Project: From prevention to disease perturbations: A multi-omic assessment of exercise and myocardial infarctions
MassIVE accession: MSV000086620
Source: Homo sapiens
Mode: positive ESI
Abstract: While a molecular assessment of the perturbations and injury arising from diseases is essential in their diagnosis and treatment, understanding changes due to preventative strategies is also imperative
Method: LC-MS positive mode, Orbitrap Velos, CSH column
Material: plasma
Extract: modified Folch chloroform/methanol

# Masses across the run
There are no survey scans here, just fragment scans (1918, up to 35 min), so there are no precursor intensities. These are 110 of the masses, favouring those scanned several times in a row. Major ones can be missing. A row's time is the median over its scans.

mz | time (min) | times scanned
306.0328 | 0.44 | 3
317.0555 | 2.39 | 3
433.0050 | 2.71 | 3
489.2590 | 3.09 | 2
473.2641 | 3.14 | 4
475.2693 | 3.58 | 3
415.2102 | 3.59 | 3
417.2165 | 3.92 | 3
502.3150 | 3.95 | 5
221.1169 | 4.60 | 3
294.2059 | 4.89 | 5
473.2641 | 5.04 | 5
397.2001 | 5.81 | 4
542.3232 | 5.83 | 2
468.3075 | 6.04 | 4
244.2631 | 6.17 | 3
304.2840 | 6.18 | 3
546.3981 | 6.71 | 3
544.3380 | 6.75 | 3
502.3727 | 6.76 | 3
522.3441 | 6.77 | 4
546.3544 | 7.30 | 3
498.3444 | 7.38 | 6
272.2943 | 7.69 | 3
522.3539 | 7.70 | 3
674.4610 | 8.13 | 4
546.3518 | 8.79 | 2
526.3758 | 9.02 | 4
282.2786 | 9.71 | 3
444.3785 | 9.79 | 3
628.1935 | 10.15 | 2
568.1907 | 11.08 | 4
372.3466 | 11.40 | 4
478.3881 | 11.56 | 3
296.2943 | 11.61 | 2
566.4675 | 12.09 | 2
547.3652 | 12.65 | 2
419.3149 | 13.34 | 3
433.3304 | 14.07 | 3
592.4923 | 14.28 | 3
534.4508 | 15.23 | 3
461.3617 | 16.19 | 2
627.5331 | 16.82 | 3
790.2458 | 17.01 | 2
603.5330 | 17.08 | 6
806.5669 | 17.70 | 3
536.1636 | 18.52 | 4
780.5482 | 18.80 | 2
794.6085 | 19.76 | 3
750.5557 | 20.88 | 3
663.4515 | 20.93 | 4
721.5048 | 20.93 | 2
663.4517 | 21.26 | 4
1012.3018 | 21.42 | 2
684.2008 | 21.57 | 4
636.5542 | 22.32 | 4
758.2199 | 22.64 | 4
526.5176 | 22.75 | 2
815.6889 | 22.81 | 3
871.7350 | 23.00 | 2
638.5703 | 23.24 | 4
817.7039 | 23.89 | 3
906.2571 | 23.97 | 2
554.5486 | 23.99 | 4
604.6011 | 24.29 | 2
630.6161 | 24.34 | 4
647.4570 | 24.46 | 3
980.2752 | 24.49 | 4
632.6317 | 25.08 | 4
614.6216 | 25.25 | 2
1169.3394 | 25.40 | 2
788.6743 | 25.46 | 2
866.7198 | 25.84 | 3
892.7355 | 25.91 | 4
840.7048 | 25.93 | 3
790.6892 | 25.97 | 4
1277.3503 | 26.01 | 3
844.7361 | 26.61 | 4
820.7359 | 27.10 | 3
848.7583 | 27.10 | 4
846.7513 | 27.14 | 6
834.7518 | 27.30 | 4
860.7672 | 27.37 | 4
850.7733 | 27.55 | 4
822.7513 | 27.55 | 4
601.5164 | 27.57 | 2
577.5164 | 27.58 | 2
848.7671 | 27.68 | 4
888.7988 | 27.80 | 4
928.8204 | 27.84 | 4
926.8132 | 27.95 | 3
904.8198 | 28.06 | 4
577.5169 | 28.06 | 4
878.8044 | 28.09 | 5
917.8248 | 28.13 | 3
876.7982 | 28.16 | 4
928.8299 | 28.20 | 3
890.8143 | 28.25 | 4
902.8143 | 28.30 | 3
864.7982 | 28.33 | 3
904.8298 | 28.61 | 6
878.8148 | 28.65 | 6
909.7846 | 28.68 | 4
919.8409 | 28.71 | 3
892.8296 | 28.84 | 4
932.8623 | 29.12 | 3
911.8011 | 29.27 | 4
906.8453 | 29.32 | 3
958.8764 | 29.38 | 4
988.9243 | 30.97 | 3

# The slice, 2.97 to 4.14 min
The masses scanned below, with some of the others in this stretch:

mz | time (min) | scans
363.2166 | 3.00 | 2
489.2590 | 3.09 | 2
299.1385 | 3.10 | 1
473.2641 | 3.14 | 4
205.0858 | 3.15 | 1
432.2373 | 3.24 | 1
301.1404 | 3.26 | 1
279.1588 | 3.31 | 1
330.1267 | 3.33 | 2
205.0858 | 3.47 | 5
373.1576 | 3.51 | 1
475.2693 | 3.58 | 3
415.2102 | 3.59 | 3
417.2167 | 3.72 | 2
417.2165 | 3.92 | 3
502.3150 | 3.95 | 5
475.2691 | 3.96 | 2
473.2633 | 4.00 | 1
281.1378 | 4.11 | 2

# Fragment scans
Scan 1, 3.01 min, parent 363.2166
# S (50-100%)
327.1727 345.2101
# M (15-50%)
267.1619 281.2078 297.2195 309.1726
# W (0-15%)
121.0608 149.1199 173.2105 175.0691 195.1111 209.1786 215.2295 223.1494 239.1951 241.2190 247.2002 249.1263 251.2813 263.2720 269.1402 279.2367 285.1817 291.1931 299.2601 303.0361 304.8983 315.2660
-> The ion is C21H31O5+. This scan alone may not settle the call. Much of the strong signal is not assigned to this ion.

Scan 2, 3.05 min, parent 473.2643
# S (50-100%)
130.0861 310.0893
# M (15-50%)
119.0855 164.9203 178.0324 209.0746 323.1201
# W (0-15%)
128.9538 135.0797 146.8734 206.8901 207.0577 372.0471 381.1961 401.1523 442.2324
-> Fragments with one fitting formula: 130.0861 C6H12NO2+, 119.0855 C9H11+. Formula: undetermined. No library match.

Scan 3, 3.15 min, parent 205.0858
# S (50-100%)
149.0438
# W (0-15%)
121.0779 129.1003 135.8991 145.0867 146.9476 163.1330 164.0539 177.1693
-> Best ion formula, uncertain: C12H13O3+. This scan alone may not settle the call. Much of the strong signal is not assigned to this ion.

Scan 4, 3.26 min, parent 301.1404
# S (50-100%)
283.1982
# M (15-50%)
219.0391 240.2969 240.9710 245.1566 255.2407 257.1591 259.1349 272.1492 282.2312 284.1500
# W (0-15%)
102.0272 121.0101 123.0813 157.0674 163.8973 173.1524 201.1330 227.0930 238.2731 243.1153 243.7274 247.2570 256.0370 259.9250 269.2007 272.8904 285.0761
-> The ion is C16H22NaO4+. Another ion of the same compound would help confirm this.

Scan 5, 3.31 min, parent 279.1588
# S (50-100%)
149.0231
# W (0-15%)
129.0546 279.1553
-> Likely formula C16H22O4 ([M+H]+, ion C16H23O4+). Confidence 0.77. Class: Benzene and substituted derivatives.
Peak formulas, by exact mass:
  149.0231 C8H5O3+ (C8H18O lost)
Candidates for C16H22O4 [M+H]+, with the chance of each:
  Dibutyl phthalate, CCCCOC(=O)c1ccccc1C(=O)OCCCC 0.27
  Diisobutyl phthalate, CC(C)COC(=O)c1ccccc1C(=O)OCC(C)C 0.05
  Octyl hydrogen phthalate, CCCCCCCCOC(=O)c1ccccc1C(=O)O 0.05
  other 0.63

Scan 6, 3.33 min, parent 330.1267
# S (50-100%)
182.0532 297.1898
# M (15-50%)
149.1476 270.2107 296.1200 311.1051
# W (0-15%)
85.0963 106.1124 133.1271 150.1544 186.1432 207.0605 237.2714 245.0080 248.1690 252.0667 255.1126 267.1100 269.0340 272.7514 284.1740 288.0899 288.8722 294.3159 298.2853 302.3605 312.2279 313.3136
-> The ion is C17H20N3O2S+. This scan alone may not settle the call. Much of the strong signal is not assigned to this ion.

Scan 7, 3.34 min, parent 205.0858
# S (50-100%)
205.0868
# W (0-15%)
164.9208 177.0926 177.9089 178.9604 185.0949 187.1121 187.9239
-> Best ion formula, uncertain: C12H13O3+. This scan alone may not settle the call.

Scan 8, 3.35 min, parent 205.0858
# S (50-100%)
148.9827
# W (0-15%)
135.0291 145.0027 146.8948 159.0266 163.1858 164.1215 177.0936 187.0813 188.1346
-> Best ion formula, uncertain: C12H13O3+. This scan alone may not settle the call. Much of the strong signal is not assigned to this ion.

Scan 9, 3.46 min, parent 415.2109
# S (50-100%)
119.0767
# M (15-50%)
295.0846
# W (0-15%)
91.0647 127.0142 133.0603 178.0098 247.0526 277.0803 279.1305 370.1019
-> Best ion formula, uncertain: C24H31O6+. This scan alone may not settle the call. Much of the strong signal is not assigned to this ion.

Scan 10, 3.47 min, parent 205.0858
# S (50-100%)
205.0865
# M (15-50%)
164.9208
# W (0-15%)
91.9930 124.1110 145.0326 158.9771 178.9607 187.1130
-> Best ion formula, uncertain: C12H13O3+. This scan alone may not settle the call.

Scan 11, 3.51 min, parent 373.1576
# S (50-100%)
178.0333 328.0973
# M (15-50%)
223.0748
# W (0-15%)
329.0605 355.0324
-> [M+H]+ of C20H24N2O3S, probably Desacetyldiltiazem, COc1ccc(C2Sc3ccccc3N(CCN(C)C)C(=O)C2O)cc1.

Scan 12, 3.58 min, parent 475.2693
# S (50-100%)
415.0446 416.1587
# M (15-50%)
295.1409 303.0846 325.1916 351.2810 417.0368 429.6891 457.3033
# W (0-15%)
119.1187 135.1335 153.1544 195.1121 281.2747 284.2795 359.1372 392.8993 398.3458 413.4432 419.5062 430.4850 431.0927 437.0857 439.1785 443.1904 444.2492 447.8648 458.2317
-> Best ion formula, uncertain: C28H35N4O3+. This scan alone may not settle the call. Much of the strong signal is not assigned to this ion.

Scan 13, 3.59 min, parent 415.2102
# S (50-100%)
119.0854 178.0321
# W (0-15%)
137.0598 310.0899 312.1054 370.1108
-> The ion is C24H31O6+. Confidence 0.92.
Peak formulas, by exact mass:
  119.0854 C9H11+

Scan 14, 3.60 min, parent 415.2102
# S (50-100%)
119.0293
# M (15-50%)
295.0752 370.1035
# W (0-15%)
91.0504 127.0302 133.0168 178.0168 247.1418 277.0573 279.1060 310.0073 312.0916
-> Best ion formula, uncertain: C24H31O6+. This scan alone may not settle the call. Much of the strong signal is not assigned to this ion.

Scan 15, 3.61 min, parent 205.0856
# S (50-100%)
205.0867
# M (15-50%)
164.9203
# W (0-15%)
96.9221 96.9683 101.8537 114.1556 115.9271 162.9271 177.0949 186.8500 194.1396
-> Best ion formula, uncertain: C12H13O3+. This scan alone may not settle the call.

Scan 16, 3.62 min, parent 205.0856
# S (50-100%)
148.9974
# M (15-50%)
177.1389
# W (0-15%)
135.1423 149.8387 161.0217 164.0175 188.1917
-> Best ion formula, uncertain: C12H13O3+. This scan alone may not settle the call. Much of the strong signal is not assigned to this ion.

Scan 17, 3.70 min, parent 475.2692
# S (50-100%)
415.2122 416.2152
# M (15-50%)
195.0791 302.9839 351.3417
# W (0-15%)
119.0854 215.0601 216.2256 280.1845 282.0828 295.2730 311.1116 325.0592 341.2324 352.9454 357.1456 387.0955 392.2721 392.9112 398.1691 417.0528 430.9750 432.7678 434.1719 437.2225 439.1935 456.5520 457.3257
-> Likely formula C28H34N4O3 ([M+H]+, ion C28H35N4O3+).

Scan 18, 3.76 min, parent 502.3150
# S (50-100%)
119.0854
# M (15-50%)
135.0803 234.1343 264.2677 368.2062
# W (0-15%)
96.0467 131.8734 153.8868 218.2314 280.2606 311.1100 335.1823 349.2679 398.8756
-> Fragments with one fitting formula: 135.0803 C9H11O+, 119.0854 C9H11+. Formula: undetermined. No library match.

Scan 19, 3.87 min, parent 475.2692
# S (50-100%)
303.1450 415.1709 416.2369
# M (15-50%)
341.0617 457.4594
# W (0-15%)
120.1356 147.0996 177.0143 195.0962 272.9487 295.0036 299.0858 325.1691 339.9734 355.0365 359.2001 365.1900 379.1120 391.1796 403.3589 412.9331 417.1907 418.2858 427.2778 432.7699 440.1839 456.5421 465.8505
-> Best ion formula, uncertain: C28H35N4O3+. This scan alone may not settle the call. Much of the strong signal is not assigned to this ion.

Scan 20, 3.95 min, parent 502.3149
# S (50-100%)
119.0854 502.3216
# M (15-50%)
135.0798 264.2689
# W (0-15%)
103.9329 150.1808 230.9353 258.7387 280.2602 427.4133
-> Fragments with one fitting formula: 119.0854 C9H11+. Formula candidates: C29H44NO6+, score 0.47. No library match.

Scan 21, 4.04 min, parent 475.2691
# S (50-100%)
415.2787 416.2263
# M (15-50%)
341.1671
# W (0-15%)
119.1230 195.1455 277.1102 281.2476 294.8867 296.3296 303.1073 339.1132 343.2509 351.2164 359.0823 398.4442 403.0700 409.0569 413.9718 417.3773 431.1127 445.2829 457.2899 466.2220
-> Best ion formula, uncertain: C28H35N4O3+. This scan alone may not settle the call. Much of the strong signal is not assigned to this ion.

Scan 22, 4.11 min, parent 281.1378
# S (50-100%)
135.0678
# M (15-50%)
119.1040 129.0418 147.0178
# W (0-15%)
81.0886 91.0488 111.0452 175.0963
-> The ion is C15H21O5+. This scan alone may not settle the call. Much of the strong signal is not assigned to this ion.

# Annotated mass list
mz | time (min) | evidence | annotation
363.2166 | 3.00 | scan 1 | probably C21H31O5+ (the spectrum may be mixed)
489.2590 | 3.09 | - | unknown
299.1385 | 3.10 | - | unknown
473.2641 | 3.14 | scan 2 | unknown
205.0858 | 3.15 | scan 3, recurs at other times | tentatively C12H13O3+ (the spectrum may be mixed) (perhaps background, or a peak's tail)
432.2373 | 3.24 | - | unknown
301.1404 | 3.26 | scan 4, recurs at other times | probably C16H22NaO4+ (perhaps background, or a peak's tail)
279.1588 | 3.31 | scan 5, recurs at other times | probably C16H22O4 [M+H]+ (perhaps background, or a peak's tail)
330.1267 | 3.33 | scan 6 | probably C17H20N3O2S+ (the spectrum may be mixed)
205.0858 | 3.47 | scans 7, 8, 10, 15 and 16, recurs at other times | tentatively C12H13O3+ (perhaps background, or a peak's tail)
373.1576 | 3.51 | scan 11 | likely Desacetyldiltiazem, C20H24N2O3S [M+H]+
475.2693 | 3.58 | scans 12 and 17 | probably C28H34N4O3 [M+H]+
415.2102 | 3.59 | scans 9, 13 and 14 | tentatively C24H31O6+ (the spectrum may be mixed)
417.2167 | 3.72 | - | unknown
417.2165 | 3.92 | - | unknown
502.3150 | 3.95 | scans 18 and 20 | unknown
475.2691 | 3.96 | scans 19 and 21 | tentatively C28H35N4O3+ (the spectrum may be mixed)
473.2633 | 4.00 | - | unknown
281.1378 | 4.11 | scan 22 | probably C15H21O5+ (the spectrum may be mixed)